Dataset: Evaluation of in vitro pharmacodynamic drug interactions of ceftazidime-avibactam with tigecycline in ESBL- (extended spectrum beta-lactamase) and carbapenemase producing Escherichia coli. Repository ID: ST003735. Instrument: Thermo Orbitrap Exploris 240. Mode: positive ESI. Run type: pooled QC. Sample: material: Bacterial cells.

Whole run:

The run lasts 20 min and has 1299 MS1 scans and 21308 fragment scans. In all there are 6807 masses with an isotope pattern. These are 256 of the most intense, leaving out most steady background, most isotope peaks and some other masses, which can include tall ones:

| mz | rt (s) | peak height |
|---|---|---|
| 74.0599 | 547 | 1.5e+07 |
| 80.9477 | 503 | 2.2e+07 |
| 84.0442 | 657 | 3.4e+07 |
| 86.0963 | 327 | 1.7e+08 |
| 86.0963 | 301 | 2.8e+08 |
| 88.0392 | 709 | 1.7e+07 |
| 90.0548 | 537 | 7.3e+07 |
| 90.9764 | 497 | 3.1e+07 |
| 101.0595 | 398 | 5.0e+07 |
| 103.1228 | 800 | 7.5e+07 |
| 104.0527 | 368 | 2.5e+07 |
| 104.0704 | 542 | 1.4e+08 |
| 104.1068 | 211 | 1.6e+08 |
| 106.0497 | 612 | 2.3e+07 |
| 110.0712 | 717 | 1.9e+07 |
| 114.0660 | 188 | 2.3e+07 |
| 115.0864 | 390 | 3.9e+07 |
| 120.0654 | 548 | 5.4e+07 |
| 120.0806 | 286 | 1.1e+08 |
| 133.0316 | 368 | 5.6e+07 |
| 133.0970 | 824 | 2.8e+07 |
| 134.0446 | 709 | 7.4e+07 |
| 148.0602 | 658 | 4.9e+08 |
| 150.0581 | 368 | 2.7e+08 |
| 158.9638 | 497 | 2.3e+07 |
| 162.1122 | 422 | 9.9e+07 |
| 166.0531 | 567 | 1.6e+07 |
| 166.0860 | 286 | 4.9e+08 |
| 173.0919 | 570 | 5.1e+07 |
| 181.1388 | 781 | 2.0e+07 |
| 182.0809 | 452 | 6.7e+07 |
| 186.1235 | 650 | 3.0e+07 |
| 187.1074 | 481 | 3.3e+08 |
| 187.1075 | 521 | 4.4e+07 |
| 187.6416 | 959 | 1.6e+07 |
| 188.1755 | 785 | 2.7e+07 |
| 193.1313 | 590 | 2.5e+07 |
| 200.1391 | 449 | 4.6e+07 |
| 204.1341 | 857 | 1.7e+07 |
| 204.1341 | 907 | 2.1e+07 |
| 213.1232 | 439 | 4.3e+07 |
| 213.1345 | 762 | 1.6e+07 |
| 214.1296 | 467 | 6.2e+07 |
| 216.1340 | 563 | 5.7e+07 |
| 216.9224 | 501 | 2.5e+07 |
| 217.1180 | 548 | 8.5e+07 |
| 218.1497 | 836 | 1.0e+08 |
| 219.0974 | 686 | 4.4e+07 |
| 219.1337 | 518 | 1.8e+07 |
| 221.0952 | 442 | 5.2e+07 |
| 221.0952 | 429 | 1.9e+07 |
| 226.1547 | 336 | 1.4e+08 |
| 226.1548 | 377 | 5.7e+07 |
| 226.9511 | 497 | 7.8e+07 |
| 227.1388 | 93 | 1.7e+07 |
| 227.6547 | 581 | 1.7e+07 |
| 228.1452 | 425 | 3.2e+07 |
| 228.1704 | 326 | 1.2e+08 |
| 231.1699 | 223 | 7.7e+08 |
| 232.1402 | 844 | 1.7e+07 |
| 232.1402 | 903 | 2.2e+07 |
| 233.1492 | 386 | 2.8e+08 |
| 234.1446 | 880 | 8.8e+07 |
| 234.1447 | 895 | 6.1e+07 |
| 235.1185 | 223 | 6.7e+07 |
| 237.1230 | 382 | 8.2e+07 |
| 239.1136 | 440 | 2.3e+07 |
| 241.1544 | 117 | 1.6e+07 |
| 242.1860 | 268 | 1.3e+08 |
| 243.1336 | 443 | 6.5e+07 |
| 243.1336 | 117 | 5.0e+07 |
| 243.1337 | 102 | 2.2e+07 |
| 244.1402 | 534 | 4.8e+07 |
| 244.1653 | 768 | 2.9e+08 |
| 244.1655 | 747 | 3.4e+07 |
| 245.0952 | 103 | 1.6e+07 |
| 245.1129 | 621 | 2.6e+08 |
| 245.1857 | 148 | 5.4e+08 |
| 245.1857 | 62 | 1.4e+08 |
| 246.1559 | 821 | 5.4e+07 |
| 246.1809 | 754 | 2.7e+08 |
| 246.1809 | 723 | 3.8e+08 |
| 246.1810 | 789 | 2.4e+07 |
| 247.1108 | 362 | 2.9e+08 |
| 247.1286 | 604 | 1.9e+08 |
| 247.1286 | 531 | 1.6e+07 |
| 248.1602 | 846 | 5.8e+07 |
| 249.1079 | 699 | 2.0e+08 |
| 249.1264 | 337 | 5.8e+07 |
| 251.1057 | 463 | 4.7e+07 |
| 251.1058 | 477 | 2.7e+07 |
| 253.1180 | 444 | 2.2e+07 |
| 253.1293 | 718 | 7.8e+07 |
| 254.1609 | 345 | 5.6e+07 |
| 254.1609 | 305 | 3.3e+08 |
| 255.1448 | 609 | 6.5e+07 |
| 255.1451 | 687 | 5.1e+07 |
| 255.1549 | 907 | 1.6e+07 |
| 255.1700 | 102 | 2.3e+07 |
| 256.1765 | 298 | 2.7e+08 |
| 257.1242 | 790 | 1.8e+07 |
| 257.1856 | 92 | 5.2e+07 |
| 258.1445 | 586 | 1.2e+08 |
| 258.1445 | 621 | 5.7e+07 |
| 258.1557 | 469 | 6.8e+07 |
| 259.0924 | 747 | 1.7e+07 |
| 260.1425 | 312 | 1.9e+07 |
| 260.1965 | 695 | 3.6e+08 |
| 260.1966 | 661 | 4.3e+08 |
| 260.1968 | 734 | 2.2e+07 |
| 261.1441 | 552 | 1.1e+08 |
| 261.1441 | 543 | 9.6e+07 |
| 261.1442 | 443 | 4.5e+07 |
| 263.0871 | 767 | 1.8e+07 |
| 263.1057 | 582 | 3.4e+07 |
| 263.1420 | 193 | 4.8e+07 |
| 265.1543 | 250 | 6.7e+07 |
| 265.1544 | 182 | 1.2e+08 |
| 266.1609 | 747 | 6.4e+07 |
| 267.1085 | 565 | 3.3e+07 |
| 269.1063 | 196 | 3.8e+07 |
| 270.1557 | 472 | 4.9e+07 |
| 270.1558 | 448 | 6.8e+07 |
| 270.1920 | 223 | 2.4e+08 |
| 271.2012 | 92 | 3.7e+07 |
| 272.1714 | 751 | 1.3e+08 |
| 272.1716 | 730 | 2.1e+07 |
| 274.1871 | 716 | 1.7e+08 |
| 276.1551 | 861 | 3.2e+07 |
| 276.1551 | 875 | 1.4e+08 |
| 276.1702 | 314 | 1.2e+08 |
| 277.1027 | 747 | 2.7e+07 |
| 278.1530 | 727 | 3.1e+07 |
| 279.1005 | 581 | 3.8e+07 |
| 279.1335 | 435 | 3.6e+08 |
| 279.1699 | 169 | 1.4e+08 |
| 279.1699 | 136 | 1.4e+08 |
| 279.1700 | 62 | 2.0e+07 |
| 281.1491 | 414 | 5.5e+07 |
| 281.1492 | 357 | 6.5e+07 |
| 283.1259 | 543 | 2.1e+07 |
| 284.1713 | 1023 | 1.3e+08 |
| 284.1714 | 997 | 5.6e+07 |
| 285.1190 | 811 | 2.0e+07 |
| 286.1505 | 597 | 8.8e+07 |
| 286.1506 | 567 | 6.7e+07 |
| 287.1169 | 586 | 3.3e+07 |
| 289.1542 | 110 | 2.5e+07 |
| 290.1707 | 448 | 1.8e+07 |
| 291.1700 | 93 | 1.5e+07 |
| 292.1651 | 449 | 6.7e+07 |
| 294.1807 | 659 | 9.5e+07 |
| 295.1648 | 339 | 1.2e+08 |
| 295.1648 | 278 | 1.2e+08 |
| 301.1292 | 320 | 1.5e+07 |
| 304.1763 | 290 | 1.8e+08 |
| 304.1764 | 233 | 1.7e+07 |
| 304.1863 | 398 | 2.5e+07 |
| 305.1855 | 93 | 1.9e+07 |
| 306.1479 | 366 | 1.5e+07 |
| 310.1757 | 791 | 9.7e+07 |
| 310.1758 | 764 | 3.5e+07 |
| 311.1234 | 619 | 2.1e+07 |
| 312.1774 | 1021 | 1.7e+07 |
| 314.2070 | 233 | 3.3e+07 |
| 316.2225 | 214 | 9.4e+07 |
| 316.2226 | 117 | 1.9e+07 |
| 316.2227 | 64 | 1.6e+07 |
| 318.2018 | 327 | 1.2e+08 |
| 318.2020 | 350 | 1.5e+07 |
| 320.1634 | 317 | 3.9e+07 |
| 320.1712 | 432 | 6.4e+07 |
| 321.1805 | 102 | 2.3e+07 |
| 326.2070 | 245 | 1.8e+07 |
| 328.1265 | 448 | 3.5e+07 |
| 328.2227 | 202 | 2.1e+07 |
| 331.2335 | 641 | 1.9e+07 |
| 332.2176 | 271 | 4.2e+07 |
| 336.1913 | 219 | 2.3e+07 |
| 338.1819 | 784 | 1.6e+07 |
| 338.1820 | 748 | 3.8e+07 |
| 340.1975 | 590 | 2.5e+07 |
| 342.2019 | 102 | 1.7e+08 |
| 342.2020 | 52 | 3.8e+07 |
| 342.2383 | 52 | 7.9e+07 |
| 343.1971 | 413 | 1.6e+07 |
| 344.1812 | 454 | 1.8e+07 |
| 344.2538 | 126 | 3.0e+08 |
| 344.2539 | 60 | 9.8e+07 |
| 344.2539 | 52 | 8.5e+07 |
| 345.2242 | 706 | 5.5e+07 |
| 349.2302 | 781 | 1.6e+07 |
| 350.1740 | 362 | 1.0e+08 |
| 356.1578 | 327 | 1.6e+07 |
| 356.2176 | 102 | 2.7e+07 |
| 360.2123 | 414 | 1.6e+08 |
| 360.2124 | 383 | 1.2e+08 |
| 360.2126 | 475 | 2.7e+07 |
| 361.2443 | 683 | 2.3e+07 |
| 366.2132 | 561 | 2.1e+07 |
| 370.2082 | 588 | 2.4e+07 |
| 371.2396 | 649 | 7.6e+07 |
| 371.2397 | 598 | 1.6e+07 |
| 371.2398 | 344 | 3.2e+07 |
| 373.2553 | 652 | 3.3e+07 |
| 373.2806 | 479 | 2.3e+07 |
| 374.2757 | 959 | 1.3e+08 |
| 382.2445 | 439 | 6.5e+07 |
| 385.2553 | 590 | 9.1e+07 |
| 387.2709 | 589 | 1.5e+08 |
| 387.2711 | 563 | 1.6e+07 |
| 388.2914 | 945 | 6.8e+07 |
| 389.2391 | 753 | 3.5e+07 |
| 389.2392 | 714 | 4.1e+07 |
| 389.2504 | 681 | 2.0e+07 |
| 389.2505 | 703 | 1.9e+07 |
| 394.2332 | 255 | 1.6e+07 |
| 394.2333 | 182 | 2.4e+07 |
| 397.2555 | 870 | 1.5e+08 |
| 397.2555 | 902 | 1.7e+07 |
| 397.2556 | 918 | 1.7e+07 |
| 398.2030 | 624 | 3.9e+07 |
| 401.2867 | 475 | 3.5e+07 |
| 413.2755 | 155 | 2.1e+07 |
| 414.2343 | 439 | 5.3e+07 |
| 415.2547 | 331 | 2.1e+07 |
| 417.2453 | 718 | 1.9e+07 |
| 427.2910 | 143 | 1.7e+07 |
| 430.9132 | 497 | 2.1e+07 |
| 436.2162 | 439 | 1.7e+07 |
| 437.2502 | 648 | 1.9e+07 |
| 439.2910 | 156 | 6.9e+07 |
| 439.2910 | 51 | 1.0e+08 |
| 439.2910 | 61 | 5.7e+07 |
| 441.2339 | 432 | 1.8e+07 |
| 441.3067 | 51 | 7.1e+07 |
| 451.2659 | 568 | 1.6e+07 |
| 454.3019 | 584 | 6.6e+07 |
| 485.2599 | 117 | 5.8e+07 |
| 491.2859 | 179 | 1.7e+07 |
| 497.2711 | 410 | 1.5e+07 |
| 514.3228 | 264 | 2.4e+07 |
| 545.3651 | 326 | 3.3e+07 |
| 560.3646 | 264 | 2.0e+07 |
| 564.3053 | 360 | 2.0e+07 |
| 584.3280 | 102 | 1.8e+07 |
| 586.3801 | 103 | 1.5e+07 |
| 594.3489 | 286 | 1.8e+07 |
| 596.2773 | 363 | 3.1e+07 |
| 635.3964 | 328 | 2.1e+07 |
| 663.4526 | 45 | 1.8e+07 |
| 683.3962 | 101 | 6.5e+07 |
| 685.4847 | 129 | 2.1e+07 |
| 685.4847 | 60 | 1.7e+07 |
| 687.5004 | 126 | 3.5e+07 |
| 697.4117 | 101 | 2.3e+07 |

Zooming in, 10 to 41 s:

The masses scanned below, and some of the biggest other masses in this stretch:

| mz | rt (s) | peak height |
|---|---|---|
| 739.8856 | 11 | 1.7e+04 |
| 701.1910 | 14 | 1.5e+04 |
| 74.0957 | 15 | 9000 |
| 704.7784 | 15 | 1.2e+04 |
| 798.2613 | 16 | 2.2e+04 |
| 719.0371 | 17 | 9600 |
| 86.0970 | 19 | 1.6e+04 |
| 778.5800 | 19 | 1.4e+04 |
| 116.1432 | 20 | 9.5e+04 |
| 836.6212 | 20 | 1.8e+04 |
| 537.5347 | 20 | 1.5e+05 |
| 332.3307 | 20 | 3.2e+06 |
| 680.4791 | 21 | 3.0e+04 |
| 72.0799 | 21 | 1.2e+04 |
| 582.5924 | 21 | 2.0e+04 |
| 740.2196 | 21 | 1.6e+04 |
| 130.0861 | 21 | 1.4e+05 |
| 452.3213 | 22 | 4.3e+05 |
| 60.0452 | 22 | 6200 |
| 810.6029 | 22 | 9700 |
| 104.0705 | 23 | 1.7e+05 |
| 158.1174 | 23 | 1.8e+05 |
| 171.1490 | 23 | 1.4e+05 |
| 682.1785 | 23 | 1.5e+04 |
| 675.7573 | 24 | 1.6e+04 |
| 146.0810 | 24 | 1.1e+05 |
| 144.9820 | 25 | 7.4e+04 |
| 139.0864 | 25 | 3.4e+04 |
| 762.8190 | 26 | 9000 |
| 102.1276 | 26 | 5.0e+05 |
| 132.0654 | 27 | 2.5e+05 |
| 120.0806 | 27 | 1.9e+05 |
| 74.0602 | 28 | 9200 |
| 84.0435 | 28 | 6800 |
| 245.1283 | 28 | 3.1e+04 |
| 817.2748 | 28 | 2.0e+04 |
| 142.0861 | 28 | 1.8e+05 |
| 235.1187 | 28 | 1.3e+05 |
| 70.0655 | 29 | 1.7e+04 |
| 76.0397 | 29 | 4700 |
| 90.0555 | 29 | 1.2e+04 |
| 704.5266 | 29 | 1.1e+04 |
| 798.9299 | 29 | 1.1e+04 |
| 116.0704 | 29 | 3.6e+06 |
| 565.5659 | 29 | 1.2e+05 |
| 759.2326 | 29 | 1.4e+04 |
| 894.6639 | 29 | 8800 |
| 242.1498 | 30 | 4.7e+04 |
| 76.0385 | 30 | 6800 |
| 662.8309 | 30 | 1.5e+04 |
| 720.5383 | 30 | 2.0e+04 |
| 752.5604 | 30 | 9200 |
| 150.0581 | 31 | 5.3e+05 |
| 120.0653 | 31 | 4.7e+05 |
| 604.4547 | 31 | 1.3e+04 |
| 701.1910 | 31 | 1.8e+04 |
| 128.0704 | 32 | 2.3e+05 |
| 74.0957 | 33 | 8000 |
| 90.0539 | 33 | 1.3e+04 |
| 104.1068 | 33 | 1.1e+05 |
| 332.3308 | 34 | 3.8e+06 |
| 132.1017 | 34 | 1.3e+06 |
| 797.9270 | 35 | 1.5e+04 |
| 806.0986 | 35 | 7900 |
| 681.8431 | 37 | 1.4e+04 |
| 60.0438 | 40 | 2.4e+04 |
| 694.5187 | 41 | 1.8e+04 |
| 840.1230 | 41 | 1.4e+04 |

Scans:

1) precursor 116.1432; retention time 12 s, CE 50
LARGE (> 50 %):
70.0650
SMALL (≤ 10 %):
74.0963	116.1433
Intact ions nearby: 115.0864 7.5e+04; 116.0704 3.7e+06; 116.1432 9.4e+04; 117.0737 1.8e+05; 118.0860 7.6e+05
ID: Tentative composition C7H18N+. Possibly formed in the source. Some main peaks are unassigned, so the spectrum may be mixed. The spectrum may be mixed.

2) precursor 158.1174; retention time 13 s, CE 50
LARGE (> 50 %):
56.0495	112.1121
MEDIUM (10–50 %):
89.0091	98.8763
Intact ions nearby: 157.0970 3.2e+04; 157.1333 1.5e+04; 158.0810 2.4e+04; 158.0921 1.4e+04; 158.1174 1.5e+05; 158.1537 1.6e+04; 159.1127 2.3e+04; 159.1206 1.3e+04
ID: C8H16NO2+; most likely C8H15NO2 as [M+H]+. No structure assigned. (p = 0.76). Class: Carboxylic acids and derivatives.
Peak formulas, by exact mass:
  m/z 56.0495 C3H6N+
  m/z 112.1121 C7H14N+ loss of CH2O2

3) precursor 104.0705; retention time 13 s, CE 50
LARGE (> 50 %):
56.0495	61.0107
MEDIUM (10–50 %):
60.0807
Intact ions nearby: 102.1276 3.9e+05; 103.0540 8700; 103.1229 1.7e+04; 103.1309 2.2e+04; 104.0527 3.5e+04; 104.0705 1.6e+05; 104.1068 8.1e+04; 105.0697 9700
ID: C4H10NO2+; most likely C4H9NO2 as [M+H]+. No structure assigned. (p = 0.83).
Candidates for C4H9NO2 [M+H]+, with the chance of each:
  (3-aminooxetan-3-yl)methanol, NC1(CO)COC1 (11%)
  none of these (89%)
Peak formulas, by exact mass:
  m/z 56.0495 C3H6N+ loss of CH4O2
  m/z 60.0807 C3H10N+ loss of CO2

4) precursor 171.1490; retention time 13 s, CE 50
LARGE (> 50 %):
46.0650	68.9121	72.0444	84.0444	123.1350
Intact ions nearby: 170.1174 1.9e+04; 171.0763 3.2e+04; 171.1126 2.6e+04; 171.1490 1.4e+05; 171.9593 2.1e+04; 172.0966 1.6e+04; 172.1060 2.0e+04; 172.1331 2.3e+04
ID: C9H19N2O+; most likely C9H18N2O as [M+H]+. No structure assigned. (p = 0.84).
Peak formulas, by exact mass:
  m/z 46.0650 C2H8N+
  m/z 72.0444 C3H6NO+ loss of C6H13N
  m/z 84.0444 C4H6NO+ loss of C5H13N

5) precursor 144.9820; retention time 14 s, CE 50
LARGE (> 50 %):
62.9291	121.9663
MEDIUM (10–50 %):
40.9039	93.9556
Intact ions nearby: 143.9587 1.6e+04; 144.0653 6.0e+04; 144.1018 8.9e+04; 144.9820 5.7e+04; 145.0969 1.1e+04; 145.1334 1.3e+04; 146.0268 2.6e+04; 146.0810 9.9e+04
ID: Reads as inorganic or metal-containing ion. (p = 0.65)

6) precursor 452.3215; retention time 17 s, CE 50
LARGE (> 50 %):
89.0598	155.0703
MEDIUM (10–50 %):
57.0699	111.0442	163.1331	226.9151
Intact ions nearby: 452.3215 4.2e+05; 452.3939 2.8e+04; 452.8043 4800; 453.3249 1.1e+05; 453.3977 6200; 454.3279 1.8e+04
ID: Bis[2-(2-butoxyethoxy)ethyl] hexandioate, CCCCOCCOCCOC(=O)CCCCC(=O)OCCOCCOCCCC or a close isomer (C22H42O8, [M+NH4]+). (p = 0.92).
Candidates for C22H42O8 [M+NH4]+, with the chance of each:
  Bis[2-(2-butoxyethoxy)ethyl] hexandioate, CCCCOCCOCCOC(=O)CCCCC(=O)OCCOCCOCCCC (40%)
  none of these (60%)
Peak formulas, by exact mass:
  m/z 57.0699 C4H9+
  m/z 89.0598 C4H9O2+
  m/z 111.0442 C6H7O2+
  m/z 155.0703 C8H11O3+
  m/z 163.1331 C8H19O3+

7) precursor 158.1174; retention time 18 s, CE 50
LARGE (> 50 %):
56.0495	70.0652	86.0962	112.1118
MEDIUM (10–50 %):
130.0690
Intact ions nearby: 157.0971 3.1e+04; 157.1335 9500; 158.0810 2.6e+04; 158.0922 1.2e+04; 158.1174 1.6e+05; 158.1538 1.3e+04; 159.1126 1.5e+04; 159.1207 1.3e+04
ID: C8H16NO2+; most likely C8H15NO2 as [M+H]+. No structure assigned. (p = 0.80). Class: Carboxylic acids and derivatives.
Candidates for C8H15NO2 [M+H]+, with the chance of each:
  1-propylpyrrolidine-2-carboxylic acid, CCCN1CCCC1C(=O)O (7%)
  1-butylazetidine-2-carboxylic acid, CCCCN1CCC1C(=O)O (3%)
  none of these (90%)
Peak formulas, by exact mass:
  m/z 56.0495 C3H6N+
  m/z 70.0652 C4H8N+ loss of C4H8O2
  m/z 86.0962 C5H12N+ loss of C3H4O2
  m/z 112.1118 C7H14N+ loss of CH2O2

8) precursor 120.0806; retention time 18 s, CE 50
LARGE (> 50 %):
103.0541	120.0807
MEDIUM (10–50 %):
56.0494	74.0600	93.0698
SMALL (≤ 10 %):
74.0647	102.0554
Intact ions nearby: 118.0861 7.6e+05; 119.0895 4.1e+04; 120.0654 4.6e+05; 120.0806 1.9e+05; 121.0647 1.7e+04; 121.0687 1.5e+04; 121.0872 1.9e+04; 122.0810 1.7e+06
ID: Ion formula C8H10N+; adduct and structure open. Possibly formed in the source. (p = 1.00).
Peak formulas, by exact mass:
  m/z 56.0494 C3H6N+ loss of C5H4
  m/z 93.0698 C7H9+ loss of HCN
  m/z 103.0541 C8H7+ loss of NH3
  m/z 120.0807 precursor

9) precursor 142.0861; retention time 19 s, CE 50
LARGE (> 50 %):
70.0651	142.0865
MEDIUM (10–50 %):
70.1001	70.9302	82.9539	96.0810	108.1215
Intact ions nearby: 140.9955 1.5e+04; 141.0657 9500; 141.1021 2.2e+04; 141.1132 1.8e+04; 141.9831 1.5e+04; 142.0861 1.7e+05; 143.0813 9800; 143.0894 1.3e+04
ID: Ion formula C7H12NO2+; adduct and structure open. (p = 0.97).
Peak formulas, by exact mass:
  m/z 70.0651 C4H8N+ loss of C3H4O2
  m/z 96.0810 C6H10N+ loss of CH2O2
  m/z 142.0865 precursor

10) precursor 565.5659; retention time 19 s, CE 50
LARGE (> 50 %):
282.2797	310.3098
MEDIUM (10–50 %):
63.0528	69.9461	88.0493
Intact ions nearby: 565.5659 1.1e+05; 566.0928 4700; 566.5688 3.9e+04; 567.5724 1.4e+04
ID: Ion formula C36H73N2O2+; adduct and structure open. (p = 0.93).
Candidates for C36H72N2O2 [M+H]+, with the chance of each:
  N-[2-(hexadecanoylamino)ethyl]octadecanamide, CCCCCCCCCCCCCCCCCC(=O)NCCNC(=O)CCCCCCCCCCCCCCC (37%)
  N-[4-(hexadecanoylamino)butyl]hexadecanamide, CCCCCCCCCCCCCCCC(=O)NCCCCNC(=O)CCCCCCCCCCCCCCC (4%)
  none of these (59%)
Peak formulas, by exact mass:
  m/z 282.2797 C18H36NO+
  m/z 310.3098 C20H40NO+

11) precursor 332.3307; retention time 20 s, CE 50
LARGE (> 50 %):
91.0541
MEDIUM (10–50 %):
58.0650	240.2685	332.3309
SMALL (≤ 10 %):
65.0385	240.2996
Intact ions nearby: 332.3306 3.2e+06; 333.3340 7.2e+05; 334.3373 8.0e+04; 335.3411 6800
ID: Ion formula C23H42N+; adduct and structure open. (p = 1.00). Class: Benzene and substituted derivatives.
Peak formulas, by exact mass:
  m/z 58.0650 C3H8N+
  m/z 91.0541 C7H7+
  m/z 240.2685 C16H34N+ loss of C7H8
  m/z 332.3309 precursor

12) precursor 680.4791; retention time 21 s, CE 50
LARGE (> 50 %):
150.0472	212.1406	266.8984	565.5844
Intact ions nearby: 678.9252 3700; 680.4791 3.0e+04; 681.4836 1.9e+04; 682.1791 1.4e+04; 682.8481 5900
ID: Ion formula C42H67NO4P+; adduct and structure open. Another ion of the same compound would help confirm this. Some main peaks are unassigned, so the spectrum may be mixed.

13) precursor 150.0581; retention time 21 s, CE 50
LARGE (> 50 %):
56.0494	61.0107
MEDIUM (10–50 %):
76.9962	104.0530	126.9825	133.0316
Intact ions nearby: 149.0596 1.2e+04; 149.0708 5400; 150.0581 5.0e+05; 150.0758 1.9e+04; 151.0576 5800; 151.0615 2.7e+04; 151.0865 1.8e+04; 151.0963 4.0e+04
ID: [M+H]+ of C5H11NO2S, probably Methionine, CSCCC(N)C(=O)O. (p = 0.89). Class: Carboxylic acids and derivatives.
Candidates for C5H11NO2S [M+H]+, with the chance of each:
  Methionine, CSCCC(N)C(=O)O (89%)
  none of these (11%)
Peak formulas, by exact mass:
  m/z 56.0494 C3H6N+ loss of C2H6O2S
  m/z 61.0107 C2H5S+ loss of C3H7NO2
  m/z 104.0530 C4H10NS+ loss of CH2O2
  m/z 133.0316 C5H9O2S+ loss of NH3

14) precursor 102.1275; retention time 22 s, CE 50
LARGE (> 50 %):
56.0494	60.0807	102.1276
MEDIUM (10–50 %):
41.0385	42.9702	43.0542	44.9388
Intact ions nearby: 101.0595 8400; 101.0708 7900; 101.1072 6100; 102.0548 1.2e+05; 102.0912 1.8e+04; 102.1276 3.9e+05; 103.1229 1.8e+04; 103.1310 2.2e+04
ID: Ion formula C6H16N+; adduct and structure open. (p = 1.00). Class: Organonitrogen compounds.
Peak formulas, by exact mass:
  m/z 41.0385 C3H5+
  m/z 43.0542 C3H7+ loss of C3H9N
  m/z 60.0807 C3H10N+ loss of C3H6
  m/z 102.1276 precursor

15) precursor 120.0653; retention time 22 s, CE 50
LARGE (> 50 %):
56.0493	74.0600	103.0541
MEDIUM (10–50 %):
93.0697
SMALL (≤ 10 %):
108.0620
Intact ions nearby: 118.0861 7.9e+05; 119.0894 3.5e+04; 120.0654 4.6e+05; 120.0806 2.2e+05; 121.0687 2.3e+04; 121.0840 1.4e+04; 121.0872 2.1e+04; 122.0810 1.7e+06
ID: C4H10NO3+; most likely C4H9NO3 as [M+H]+. No structure assigned. (p = 0.99). Class: Carboxylic acids and derivatives.
Candidates for C4H9NO3 [M+H]+, with the chance of each:
  threonine, CC(O)C(N)C(=O)O (28%)
  Homoserine, NC(CCO)C(=O)O (6%)
  none of these (66%)
Peak formulas, by exact mass:
  m/z 56.0493 C3H6N+ loss of CH2O2 + H2O
  m/z 74.0600 C3H8NO+ loss of CH2O2

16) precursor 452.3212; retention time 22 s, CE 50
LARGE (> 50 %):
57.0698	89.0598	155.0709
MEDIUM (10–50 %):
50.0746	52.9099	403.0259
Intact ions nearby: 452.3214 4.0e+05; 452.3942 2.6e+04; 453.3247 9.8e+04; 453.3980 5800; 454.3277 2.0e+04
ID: [M+NH4]+ of C22H42O8; a weak lead is Bis[2-(2-butoxyethoxy)ethyl] hexandioate, CCCCOCCOCCOC(=O)CCCCC(=O)OCCOCCOCCCC or something close to it. (p = 0.57).
Candidates for C22H42O8 [M+NH4]+, with the chance of each:
  Bis[2-(2-butoxyethoxy)ethyl] hexandioate, CCCCOCCOCCOC(=O)CCCCC(=O)OCCOCCOCCCC (29%)
  none of these (71%)
Peak formulas, by exact mass:
  m/z 57.0698 C4H9+
  m/z 89.0598 C4H9O2+
  m/z 155.0709 C8H11O3+

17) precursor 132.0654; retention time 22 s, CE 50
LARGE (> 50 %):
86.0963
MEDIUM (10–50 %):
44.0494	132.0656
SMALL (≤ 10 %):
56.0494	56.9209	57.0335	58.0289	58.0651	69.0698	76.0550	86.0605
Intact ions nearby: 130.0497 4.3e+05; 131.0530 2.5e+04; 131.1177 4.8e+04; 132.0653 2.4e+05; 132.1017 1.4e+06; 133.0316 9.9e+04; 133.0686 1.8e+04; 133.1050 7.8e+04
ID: Ion formula C5H10NO3+; adduct and structure open. Some main peaks are unassigned, so the spectrum may be mixed. The spectrum may be mixed.

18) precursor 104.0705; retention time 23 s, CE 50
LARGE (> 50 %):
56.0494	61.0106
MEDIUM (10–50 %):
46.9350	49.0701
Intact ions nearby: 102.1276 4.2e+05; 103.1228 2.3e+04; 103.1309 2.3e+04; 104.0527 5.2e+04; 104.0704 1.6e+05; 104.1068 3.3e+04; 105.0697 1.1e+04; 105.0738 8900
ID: Ion formula C4H10NO2+; adduct and structure open.

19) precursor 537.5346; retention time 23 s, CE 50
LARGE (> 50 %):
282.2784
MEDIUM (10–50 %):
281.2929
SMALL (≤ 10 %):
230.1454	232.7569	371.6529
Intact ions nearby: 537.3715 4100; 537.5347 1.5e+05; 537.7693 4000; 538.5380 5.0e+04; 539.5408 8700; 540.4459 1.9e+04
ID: [M+H]+ of C34H68N2O2; a weak lead is N-[2-(hexadecanoylamino)ethyl]hexadecanamide, CCCCCCCCCCCCCCCC(=O)NCCNC(=O)CCCCCCCCCCCCCCC or something close to it. (p = 0.53).
Peak formulas, by exact mass:
  m/z 282.2784 C18H36NO+

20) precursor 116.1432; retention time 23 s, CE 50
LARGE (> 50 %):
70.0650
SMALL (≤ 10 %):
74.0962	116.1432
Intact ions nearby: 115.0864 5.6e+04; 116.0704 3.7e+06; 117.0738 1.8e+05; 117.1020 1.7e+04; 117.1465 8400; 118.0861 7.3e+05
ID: Tentative composition C7H18N+. Some main peaks are unassigned, so the spectrum may be mixed. The spectrum may be mixed.

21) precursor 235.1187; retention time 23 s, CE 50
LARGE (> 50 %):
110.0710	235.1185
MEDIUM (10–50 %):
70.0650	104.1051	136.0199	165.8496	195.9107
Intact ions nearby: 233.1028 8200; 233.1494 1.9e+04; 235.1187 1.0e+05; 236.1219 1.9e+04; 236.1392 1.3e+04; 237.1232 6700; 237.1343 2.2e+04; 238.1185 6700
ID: Tentatively Cyclo(his-pro), O=C1C(Cc2cnc[nH]2)N=C(O)C2CCCN12 (C11H14N4O2, [M+H]+). (p = 0.63). Class: Carboxylic acids and derivatives.
Candidates for C11H14N4O2 [M+H]+, with the chance of each:
  Cyclo(his-pro), O=C1C(Cc2cnc[nH]2)N=C(O)C2CCCN12 (63%)
  none of these (37%)
Peak formulas, by exact mass:
  m/z 70.0650 C4H8N+
  m/z 110.0710 C5H8N3+
  m/z 235.1185 precursor

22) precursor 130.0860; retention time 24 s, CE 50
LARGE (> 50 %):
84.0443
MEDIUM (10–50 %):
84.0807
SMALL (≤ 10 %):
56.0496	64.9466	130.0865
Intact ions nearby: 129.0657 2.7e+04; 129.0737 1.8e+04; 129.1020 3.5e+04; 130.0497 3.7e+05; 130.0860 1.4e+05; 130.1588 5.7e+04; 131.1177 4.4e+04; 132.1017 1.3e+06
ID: Tentatively Pipecolic acid, O=C(O)C1CCCCN1 (C6H11NO2, [M+H]+). (p = 0.69) Class: Carboxylic acids and derivatives. The spectrum may be mixed.
Candidates for C6H11NO2 [M+H]+, with the chance of each:
  Pipecolic acid, O=C(O)C1CCCCN1 (69%)
  none of these (31%)
Peak formulas, by exact mass:
  m/z 56.0496 C3H6N+ loss of C3H6O2
  m/z 84.0443 C4H6NO+ loss of C2H6O
  m/z 84.0807 C5H10N+ loss of CH2O2
  m/z 130.0865 precursor

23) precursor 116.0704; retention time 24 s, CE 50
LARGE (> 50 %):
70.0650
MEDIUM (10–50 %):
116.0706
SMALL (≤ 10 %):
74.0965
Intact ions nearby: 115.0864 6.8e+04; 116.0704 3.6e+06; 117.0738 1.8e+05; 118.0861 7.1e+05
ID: [M+H]+ of C5H9NO2; a weak lead is Proline, O=C(O)C1CCCN1 or something close to it. (p = 0.66). Class: Carboxylic acids and derivatives.
Candidates for C5H9NO2 [M+H]+, with the chance of each:
  Proline, O=C(O)C1CCCN1 (45%)
  none of these (55%)
Peak formulas, by exact mass:
  m/z 70.0650 C4H8N+ loss of CH2O2
  m/z 116.0706 precursor

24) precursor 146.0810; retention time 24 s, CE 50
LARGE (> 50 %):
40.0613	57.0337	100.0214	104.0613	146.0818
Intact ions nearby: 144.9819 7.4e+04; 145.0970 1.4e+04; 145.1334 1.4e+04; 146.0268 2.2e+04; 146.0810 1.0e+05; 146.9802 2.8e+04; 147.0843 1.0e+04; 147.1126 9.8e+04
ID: Ion formula C6H12NO3+; adduct and structure open. Some main peaks are unassigned, so the spectrum may be mixed.

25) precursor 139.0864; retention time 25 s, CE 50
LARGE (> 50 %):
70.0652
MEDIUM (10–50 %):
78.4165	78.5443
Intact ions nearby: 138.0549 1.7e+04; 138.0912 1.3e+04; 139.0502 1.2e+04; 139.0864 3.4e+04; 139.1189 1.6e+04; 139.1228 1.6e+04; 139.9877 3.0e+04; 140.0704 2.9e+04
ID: Ion formula C7H11N2O+; adduct and structure open. Another ion of the same compound would help confirm this. (p = 0.98) The spectrum may be mixed.
Peak formulas, by exact mass:
  m/z 70.0652 C4H8N+ loss of C3H3NO

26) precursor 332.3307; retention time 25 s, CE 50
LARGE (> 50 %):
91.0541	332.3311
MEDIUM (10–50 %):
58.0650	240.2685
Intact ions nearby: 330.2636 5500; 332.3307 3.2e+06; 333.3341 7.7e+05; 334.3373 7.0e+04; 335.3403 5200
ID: Benzyl-dimethyl-tetradecylammonium, CCCCCCCCCCCCCC[N+](C)(C)Cc1ccccc1 or a close isomer (C23H42N, [M]+). (p = 0.97). Class: Benzene and substituted derivatives.
Peak formulas, by exact mass:
  m/z 58.0650 C3H8N+
  m/z 91.0541 C7H7+
  m/z 240.2685 C16H34N+ loss of C7H8
  m/z 332.3311 precursor

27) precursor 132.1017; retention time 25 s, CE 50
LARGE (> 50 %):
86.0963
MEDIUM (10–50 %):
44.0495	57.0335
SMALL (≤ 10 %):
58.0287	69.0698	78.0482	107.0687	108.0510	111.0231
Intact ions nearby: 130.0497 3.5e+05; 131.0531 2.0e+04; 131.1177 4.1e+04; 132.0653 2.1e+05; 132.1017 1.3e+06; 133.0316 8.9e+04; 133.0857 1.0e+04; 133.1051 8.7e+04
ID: [M+H]+ of C6H13NO2; probably Leucine, CC(C)CC(N)C(=O)O or a near isomer. (p = 0.82). Class: Carboxylic acids and derivatives.
Peak formulas, by exact mass:
  m/z 44.0495 C2H6N+ loss of C4H8O2
  m/z 57.0335 C3H5O+ loss of C3H9NO
  m/z 58.0287 C2H4NO+ loss of C4H10O
  m/z 69.0698 C5H9+ loss of CH5NO2
  m/z 86.0963 C5H12N+ loss of CH2O2

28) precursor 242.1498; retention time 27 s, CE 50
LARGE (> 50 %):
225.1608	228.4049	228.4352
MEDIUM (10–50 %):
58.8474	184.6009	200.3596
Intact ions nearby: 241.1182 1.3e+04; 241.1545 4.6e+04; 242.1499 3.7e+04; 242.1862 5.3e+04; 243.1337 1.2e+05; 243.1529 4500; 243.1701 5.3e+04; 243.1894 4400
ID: Ion formula C11H20N3O3+; adduct and structure open. Another ion of the same compound would help confirm this. Some main peaks are unassigned, so the spectrum may be mixed. The spectrum may be mixed.

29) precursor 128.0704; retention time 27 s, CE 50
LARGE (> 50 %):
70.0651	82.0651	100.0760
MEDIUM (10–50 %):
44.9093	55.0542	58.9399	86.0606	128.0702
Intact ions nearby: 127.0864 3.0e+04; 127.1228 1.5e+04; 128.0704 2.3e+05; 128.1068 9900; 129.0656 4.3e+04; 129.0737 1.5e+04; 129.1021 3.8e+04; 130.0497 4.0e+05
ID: Ion formula C6H10NO2+; adduct and structure open. (p = 0.99).
Candidates for C6H9NO2 [M+H]+, with the chance of each:
  5,6,7,7a-tetrahydro-3H-pyrrolo[1,2-c][1,3]oxazol-1-one, O=C1OCN2CCCC12 (21%)
  none of these (79%)
Peak formulas, by exact mass:
  m/z 55.0542 C4H7+ loss of C2H3NO2
  m/z 70.0651 C4H8N+ loss of C2H2O2
  m/z 82.0651 C5H8N+ loss of CH2O2
  m/z 86.0606 C4H8NO+ loss of C2H2O
  m/z 100.0760 C5H10NO+ loss of CO
  m/z 128.0702 precursor

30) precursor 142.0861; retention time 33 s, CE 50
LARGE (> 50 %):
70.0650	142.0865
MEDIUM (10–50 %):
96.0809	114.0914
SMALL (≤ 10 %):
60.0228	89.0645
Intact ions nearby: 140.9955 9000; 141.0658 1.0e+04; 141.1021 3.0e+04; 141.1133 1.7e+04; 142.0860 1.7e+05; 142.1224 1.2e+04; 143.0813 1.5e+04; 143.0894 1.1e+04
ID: Ion formula C7H12NO2+; adduct and structure open. (p = 1.00).
Candidates for C7H11NO2 [M+H]+, with the chance of each:
  CC1OC(=O)C2CCCN12 (14%)
  none of these (86%)
Peak formulas, by exact mass:
  m/z 70.0650 C4H8N+ loss of C3H4O2
  m/z 96.0809 C6H10N+ loss of CH2O2
  m/z 114.0914 C6H12NO+ loss of CO
  m/z 142.0865 precursor

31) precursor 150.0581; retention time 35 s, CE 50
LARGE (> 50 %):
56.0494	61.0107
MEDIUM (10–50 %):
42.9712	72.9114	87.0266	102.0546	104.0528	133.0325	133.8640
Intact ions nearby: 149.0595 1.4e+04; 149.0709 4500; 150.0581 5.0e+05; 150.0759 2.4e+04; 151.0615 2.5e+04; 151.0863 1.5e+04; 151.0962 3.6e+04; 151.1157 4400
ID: [M+H]+, C5H11NO2S, CSCCC(N)C(=O)O, Methionine [level 2]. (Organic acids and derivatives / Carboxylic acids and derivatives).
Peak formulas, by exact mass:
  m/z 56.0494 C3H6N+ loss of C2H6O2S
  m/z 61.0107 C2H5S+ loss of C3H7NO2
  m/z 87.0266 C4H7S+ loss of CH5NO2
  m/z 102.0546 C4H8NO2+ loss of CH4S
  m/z 104.0528 C4H10NS+ loss of CH2O2
  m/z 133.0325 C5H9O2S+ loss of NH3

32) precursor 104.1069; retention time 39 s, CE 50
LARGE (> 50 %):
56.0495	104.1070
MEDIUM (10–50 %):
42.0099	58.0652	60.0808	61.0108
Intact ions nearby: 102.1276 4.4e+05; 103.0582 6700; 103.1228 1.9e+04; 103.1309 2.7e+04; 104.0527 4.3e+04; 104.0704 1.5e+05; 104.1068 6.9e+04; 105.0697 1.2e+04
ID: Ion formula C5H14NO+; adduct and structure open. (p = 0.98). Class: Organonitrogen compounds. Possibly formed in the source.
Peak formulas, by exact mass:
  m/z 56.0495 C3H6N+
  m/z 58.0652 C3H8N+ loss of C2H6O
  m/z 60.0808 C3H10N+ loss of C2H4O
  m/z 104.1070 precursor

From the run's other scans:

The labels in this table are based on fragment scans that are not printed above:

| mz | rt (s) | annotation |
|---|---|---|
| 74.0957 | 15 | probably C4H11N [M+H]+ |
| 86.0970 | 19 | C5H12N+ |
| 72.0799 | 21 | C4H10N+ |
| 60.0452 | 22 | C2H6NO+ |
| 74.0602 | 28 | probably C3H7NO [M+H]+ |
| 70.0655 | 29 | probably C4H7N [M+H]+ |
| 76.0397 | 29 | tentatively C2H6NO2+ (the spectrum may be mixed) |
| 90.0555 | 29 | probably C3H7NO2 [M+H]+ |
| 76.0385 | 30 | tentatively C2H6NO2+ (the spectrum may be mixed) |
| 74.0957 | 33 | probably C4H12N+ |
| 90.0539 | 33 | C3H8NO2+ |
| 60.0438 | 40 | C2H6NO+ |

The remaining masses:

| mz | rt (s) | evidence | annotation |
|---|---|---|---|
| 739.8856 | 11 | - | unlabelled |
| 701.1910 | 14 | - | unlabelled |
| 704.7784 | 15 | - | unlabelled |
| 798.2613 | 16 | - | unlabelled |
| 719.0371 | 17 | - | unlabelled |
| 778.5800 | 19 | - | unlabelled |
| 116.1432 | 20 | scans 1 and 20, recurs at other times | tentatively C7H18N+ (the spectrum may be mixed) (perhaps background, or a peak's tail) |
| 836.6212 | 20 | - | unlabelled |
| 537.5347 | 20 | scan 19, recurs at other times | tentatively N-[2-(hexadecanoylamino)ethyl]hexadecanamide or an isomer, C34H68N2O2 [M+H]+, usually a lab contaminant (perhaps background, or a peak's tail) |
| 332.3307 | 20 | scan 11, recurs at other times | C23H42N+ (perhaps background, or a peak's tail) |
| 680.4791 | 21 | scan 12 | probably C42H67NO4P+ (the spectrum may be mixed) |
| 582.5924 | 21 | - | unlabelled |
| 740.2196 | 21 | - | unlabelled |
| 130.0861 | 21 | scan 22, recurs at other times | tentatively Pipecolic acid, C6H11NO2 [M+H]+ (the spectrum may be mixed) (perhaps background, or a peak's tail) |
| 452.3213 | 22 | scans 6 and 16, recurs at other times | Bis[2-(2-butoxyethoxy)ethyl] hexandioate or an isomer, C22H42O8 [M+NH4]+, usually a lab contaminant (perhaps background, or a peak's tail) |
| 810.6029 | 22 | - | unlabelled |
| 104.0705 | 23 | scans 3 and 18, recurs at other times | probably C4H9NO2 [M+H]+ (perhaps background, or a peak's tail) |
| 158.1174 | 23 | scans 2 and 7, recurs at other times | probably C8H15NO2 [M+H]+ (perhaps background, or a peak's tail) |
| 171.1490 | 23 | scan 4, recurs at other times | probably C9H18N2O [M+H]+ (perhaps background, or a peak's tail) |
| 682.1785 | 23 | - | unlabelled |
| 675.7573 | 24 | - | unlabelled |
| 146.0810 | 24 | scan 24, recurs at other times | probably C6H12NO3+ (the spectrum may be mixed) (perhaps background, or a peak's tail) |
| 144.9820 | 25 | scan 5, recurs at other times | probably an inorganic or metal-containing ion (perhaps background, or a peak's tail) |
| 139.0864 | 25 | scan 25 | probably C7H11N2O+ (the spectrum may be mixed) |
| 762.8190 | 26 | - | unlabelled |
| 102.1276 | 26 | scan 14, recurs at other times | C6H16N+ (perhaps background, or a peak's tail) |
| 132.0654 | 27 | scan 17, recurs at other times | probably C5H10NO3+ (the spectrum may be mixed) (perhaps background, or a peak's tail) |
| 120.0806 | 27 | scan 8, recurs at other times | C8H10N+ (perhaps background, or a peak's tail) |
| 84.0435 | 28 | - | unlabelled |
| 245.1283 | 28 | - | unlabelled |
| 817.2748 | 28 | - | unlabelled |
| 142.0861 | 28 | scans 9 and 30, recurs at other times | C7H12NO2+ (perhaps background, or a peak's tail) |
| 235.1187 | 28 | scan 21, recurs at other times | tentatively Cyclo(his-pro), C11H14N4O2 [M+H]+ (perhaps background, or a peak's tail) |
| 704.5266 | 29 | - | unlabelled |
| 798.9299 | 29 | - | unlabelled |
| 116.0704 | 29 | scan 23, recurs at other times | tentatively Proline or an isomer, C5H9NO2 [M+H]+ (perhaps background, or a peak's tail) |
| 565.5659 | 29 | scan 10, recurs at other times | C36H73N2O2+ (perhaps background, or a peak's tail) |
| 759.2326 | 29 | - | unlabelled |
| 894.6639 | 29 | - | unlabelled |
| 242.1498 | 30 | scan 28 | probably C11H20N3O3+ (the spectrum may be mixed) |
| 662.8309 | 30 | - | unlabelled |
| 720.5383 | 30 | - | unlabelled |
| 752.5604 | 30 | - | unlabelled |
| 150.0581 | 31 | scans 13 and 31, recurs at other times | likely Methionine, C5H11NO2S [M+H]+ (perhaps background, or a peak's tail) |
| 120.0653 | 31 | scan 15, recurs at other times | probably C4H9NO3 [M+H]+ (perhaps background, or a peak's tail) |
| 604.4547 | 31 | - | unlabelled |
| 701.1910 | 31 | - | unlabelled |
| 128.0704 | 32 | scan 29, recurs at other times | C6H10NO2+ (perhaps background, or a peak's tail) |
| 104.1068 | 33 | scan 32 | C5H14NO+ |
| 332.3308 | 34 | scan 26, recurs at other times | Benzyl-dimethyl-tetradecylammonium or an isomer, C23H42N [M]+, usually a lab contaminant (perhaps background, or a peak's tail) |
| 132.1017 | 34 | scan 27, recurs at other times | likely Leucine or an isomer, C6H13NO2 [M+H]+ (perhaps background, or a peak's tail) |
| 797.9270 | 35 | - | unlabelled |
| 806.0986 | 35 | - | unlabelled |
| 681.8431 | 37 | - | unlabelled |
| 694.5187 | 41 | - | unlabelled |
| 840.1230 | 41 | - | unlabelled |